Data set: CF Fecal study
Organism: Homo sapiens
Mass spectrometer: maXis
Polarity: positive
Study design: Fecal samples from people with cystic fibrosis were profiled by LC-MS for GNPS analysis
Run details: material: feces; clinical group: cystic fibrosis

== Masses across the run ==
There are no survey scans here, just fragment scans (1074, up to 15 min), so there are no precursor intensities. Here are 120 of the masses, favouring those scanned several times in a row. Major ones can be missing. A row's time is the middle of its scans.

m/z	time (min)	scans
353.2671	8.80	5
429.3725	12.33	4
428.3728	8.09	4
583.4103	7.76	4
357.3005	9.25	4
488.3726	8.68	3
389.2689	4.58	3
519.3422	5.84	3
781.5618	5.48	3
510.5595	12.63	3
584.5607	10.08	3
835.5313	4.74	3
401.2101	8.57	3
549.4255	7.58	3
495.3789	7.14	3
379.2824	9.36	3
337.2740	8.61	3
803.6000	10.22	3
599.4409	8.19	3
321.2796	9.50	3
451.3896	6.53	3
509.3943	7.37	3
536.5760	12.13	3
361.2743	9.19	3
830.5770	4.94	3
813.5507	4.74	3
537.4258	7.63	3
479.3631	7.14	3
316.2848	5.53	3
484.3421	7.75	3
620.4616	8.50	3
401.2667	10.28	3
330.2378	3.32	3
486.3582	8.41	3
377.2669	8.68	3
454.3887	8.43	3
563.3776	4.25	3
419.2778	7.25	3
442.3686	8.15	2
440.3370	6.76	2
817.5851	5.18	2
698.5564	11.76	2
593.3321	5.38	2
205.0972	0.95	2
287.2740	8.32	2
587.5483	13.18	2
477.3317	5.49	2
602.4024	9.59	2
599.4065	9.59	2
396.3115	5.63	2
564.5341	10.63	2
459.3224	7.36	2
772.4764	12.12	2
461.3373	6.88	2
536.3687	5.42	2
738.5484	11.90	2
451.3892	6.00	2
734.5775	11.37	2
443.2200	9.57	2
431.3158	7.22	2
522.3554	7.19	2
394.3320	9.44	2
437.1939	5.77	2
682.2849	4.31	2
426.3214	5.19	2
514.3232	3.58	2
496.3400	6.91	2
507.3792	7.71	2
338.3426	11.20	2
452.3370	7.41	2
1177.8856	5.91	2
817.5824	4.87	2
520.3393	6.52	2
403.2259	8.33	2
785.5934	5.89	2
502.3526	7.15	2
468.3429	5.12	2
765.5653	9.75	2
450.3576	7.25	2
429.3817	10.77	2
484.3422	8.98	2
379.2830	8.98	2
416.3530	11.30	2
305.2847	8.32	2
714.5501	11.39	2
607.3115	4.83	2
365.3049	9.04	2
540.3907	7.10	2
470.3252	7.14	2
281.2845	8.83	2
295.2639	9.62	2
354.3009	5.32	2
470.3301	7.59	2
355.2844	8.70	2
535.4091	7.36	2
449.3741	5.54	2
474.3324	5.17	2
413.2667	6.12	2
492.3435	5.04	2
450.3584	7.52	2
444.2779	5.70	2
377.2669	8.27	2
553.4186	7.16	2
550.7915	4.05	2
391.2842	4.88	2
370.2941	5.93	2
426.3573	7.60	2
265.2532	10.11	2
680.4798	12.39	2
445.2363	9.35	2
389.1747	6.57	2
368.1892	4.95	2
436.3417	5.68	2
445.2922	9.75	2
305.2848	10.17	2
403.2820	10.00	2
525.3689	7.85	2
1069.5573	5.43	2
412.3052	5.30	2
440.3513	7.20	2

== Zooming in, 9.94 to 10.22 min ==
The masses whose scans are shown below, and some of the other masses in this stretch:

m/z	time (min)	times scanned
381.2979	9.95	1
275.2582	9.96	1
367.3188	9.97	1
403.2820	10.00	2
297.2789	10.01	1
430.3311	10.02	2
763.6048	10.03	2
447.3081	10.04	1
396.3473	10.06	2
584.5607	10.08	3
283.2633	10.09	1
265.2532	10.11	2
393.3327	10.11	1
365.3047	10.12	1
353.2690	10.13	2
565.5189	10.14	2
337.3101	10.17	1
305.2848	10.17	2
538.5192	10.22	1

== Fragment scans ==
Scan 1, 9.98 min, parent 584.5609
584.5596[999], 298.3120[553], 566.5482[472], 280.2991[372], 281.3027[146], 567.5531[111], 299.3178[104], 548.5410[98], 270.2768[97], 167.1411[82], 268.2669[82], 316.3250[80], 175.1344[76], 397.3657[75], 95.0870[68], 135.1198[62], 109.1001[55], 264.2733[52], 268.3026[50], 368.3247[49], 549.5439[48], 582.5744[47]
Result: Ion formula C36H74NO4+; adduct and structure open. This scan alone may not settle the call.

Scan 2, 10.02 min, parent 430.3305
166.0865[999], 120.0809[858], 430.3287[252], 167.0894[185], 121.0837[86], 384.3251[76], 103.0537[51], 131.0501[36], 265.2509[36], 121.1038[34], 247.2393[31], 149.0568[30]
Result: Tentatively the lipid FA 18:1 amide of phenylalanine (C27H43NO3, [M+H]+).
Peak assignments:
m/z 103.0537 C8H7+
m/z 120.0809 C8H10N+
m/z 166.0865 C9H12NO2+
m/z 384.3251 C26H42NO+
m/z 430.3287 C27H44NO3+ (precursor)

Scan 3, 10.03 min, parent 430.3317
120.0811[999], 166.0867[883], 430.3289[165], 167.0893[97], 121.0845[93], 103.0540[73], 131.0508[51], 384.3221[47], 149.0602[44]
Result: Tentatively the lipid FA 18:1 amide of phenylalanine (C27H43NO3, [M+H]+).
Peak assignments:
m/z 103.0540 C8H7+
m/z 120.0811 C8H10N+
m/z 149.0602 C9H9O2+
m/z 166.0867 C9H12NO2+
m/z 430.3289 C27H44NO3+ (precursor)

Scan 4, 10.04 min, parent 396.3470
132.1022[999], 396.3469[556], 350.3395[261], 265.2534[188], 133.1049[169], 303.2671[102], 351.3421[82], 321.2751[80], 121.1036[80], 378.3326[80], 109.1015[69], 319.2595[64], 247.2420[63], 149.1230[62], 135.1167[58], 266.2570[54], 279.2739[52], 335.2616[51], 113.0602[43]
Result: Best ion formula, uncertain: C24H46NO3+. This scan alone may not settle the call.
Peak assignments:
m/z 109.1015 C8H13+
m/z 113.0602 C6H9O2+
m/z 132.1022 C6H14NO2+
m/z 135.1167 C10H15+
m/z 247.2420 C18H31+
m/z 265.2534 C18H33O+
m/z 303.2671 C21H35O+
m/z 396.3469 C24H46NO3+ (precursor)

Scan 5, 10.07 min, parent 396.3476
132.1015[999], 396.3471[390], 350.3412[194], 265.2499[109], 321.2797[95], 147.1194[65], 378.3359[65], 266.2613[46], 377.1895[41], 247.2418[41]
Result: Tentatively the lipid FA 18:1 amide of leucine (C24H45NO3, [M+H]+).
Peak assignments:
m/z 132.1015 C6H14NO2+
m/z 247.2418 C18H31+
m/z 321.2797 C21H37O2+
m/z 350.3412 C23H44NO+
m/z 378.3359 C24H44NO2+
m/z 396.3471 C24H46NO3+ (precursor)

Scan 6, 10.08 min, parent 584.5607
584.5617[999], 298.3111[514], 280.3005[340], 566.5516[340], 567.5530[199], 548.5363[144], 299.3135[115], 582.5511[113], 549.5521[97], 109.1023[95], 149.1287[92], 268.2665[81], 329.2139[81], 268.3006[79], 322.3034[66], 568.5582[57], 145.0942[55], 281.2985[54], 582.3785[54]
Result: Ion formula C36H74NO4+; adduct and structure open. This scan alone may not settle the call.

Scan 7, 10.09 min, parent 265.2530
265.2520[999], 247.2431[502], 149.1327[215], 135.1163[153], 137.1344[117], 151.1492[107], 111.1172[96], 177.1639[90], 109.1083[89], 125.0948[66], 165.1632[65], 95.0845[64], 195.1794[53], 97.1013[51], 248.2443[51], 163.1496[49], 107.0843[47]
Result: Ion C18H33O+, likely [M+H]+ of C18H32O; structure open.
Peak assignments:
m/z 95.0845 C7H11+
m/z 97.1013 C7H13+
m/z 111.1172 C8H15+
m/z 135.1163 C10H15+
m/z 149.1327 C11H17+
m/z 165.1632 C12H21+
m/z 177.1639 C13H21+
m/z 247.2431 C18H31+
m/z 265.2520 C18H33O+ (precursor)

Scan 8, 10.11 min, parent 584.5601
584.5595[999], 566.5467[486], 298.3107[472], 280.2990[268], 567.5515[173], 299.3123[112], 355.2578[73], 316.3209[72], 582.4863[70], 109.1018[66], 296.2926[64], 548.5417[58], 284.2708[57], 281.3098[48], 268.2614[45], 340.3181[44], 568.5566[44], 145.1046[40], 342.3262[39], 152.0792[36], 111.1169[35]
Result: Ion formula C36H74NO4+; adduct and structure open. Class: Sphingolipids. This scan alone may not settle the call.
Peak assignments:
m/z 109.1018 C8H13+
m/z 111.1169 C8H15+
m/z 280.2990 C19H38N+
m/z 298.3107 C19H40NO+
m/z 316.3209 C19H42NO2+
m/z 548.5417 C36H70NO2+
m/z 584.5595 C36H74NO4+ (precursor)

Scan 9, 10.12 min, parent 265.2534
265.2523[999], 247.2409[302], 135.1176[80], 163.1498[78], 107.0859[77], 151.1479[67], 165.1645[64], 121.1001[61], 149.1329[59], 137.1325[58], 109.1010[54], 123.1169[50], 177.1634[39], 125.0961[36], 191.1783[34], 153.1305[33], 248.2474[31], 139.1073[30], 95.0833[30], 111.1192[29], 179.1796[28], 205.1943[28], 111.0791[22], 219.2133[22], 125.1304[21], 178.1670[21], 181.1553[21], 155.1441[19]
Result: Ion formula C18H33O+; adduct and structure open. Class: Fatty Acyls.
Peak assignments:
m/z 107.0859 C8H11+
m/z 109.1010 C8H13+
m/z 121.1001 C9H13+
m/z 123.1169 C9H15+
m/z 125.0961 C8H13O+
m/z 135.1176 C10H15+
m/z 137.1325 C10H17+
m/z 149.1329 C11H17+
m/z 151.1479 C11H19+
m/z 165.1645 C12H21+
m/z 177.1634 C13H21+
m/z 179.1796 C13H23+
m/z 205.1943 C15H25+
m/z 247.2409 C18H31+
m/z 265.2523 C18H33O+ (precursor)

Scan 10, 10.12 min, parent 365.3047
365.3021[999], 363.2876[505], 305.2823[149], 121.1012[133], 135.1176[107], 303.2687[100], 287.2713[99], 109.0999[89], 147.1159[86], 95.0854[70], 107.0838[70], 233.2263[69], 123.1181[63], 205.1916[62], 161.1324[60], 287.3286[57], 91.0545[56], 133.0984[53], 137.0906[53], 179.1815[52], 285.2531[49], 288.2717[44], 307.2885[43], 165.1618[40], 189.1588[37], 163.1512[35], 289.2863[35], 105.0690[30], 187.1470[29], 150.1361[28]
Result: Mass differences fit C2H4O2 to 305.2823. Tentative formulas, best first: C23H41O3+ 0.72. Top candidate: [M+H]+ of C23H40O3. If C23H41O3+: peaks explained: 305.2823 C21H37O+, 303.2687 C21H35O+, 233.2263 C17H29+, 161.1324 C12H17+, 147.1159 C11H15+, 135.1176 C10H15+, 121.1012 C9H13+, 105.0690 C8H9+, 95.0854 C7H11+, 91.0545 C7H7+. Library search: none.

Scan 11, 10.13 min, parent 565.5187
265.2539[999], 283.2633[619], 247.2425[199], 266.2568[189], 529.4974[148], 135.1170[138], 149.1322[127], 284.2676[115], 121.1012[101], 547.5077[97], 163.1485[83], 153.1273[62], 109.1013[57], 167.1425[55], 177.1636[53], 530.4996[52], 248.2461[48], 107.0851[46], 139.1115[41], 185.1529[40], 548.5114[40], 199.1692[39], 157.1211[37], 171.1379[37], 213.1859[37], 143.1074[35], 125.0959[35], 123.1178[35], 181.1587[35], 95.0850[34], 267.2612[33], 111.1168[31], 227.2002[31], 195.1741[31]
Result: Ion formula C36H69O4+; adduct and structure open. Class: Fatty Acyls.
Peak assignments:
m/z 107.0851 C8H11+
m/z 109.1013 C8H13+
m/z 121.1012 C9H13+
m/z 135.1170 C10H15+
m/z 139.1115 C9H15O+
m/z 149.1322 C11H17+
m/z 153.1273 C10H17O+
m/z 163.1485 C12H19+
m/z 167.1425 C11H19O+
m/z 177.1636 C13H21+
m/z 185.1529 C11H21O2+
m/z 247.2425 C18H31+
m/z 283.2633 C18H35O2+
m/z 529.4974 C36H65O2+
m/z 547.5077 C36H67O3+

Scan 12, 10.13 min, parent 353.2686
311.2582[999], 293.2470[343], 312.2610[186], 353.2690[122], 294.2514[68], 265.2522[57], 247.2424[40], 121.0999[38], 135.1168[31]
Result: Ion C21H37O4+, likely [M+H]+ of C21H36O4; structure open.
Peak assignments:
m/z 265.2522 C18H33O+
m/z 293.2470 C19H33O2+
m/z 311.2582 C19H35O3+
m/z 353.2690 C21H37O4+ (precursor)

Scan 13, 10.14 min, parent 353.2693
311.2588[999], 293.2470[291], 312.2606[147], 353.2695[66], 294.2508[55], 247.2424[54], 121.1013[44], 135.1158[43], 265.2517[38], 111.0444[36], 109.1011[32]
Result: Ion C21H37O4+, likely [M+H]+ of C21H36O4; structure open.
Peak assignments:
m/z 121.1013 C9H13+
m/z 135.1158 C10H15+
m/z 247.2424 C18H31+
m/z 293.2470 C19H33O2+
m/z 311.2588 C19H35O3+
m/z 353.2695 C21H37O4+ (precursor)

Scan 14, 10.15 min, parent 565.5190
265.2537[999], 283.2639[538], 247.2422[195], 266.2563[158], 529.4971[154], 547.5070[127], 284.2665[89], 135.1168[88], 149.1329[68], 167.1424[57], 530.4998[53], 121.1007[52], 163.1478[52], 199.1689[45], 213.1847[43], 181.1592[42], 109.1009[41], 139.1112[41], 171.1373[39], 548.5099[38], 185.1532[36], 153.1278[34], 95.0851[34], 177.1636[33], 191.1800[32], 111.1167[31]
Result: Ion formula C36H69O4+; adduct and structure open. Class: Fatty Acyls.
Peak assignments:
m/z 109.1009 C8H13+
m/z 121.1007 C9H13+
m/z 135.1168 C10H15+
m/z 139.1112 C9H15O+
m/z 149.1329 C11H17+
m/z 163.1478 C12H19+
m/z 167.1424 C11H19O+
m/z 181.1592 C12H21O+
m/z 199.1689 C12H23O2+
m/z 213.1847 C13H25O2+
m/z 247.2422 C18H31+
m/z 265.2537 C18H33O+
m/z 283.2639 C18H35O2+
m/z 529.4971 C36H65O2+
m/z 547.5070 C36H67O3+

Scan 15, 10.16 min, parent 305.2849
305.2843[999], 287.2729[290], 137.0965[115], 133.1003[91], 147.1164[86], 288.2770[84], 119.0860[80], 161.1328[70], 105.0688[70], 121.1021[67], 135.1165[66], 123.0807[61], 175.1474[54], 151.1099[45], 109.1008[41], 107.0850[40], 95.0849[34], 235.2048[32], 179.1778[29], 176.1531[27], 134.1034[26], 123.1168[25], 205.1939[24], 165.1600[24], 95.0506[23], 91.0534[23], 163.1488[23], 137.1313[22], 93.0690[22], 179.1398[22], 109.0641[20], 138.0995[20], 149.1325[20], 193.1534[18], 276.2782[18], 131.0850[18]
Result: Ion formula C21H37O+; adduct and structure open.
Peak assignments:
m/z 91.0534 C7H7+
m/z 93.0690 C7H9+
m/z 95.0849 C7H11+
m/z 105.0688 C8H9+
m/z 107.0850 C8H11+
m/z 109.0641 C7H9O+
m/z 109.1008 C8H13+
m/z 119.0860 C9H11+
m/z 123.0807 C8H11O+
m/z 123.1168 C9H15+
m/z 131.0850 C10H11+
m/z 133.1003 C10H13+
m/z 135.1165 C10H15+
m/z 137.0965 C9H13O+
m/z 147.1164 C11H15+
m/z 149.1325 C11H17+
m/z 161.1328 C12H17+
m/z 163.1488 C12H19+
m/z 175.1474 C13H19+
m/z 235.2048 C16H27O+
m/z 287.2729 C21H35+
m/z 305.2843 C21H37O+ (precursor)

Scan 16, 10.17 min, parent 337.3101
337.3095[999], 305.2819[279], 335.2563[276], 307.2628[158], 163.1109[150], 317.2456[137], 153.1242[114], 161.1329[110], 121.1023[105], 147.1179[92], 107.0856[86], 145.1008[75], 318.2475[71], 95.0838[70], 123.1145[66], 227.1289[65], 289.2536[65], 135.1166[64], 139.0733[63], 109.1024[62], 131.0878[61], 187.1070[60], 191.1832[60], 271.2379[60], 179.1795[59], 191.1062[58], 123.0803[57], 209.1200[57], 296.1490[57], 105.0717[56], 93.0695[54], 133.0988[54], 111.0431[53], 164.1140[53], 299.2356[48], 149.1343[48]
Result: Best ion formula, uncertain: C22H41O2+. Another ion of the same compound would help confirm this.

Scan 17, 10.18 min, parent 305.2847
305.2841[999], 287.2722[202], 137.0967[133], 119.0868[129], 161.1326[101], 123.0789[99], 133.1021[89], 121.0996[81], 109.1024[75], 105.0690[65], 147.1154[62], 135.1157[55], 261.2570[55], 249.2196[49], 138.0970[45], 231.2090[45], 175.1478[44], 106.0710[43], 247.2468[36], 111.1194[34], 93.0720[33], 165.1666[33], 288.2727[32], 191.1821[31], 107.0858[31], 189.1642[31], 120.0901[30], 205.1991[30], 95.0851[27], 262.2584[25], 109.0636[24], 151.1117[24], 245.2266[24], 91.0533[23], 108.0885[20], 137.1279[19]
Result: Ion formula C21H37O+; adduct and structure open. May be an in-source fragment.

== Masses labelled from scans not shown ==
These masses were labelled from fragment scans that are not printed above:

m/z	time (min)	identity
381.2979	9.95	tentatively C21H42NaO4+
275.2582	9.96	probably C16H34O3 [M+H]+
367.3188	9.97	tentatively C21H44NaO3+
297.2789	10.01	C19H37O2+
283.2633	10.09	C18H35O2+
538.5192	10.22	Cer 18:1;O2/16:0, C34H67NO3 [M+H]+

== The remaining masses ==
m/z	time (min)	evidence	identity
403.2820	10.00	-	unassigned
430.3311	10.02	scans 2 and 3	tentatively FA 18:1 amide of phenylalanine, C27H43NO3 [M+H]+
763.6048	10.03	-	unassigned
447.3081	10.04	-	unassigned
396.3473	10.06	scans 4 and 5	tentatively FA 18:1 amide of leucine, C24H45NO3 [M+H]+
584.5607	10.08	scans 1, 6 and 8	probably C36H74NO4+
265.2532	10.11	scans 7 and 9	probably C18H32O [M+H]+
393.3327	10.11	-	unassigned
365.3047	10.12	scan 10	unassigned
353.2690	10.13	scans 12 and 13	probably C21H36O4 [M+H]+
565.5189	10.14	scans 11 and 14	C36H69O4+
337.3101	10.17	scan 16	tentatively C22H41O2+
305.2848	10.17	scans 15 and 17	C21H37O+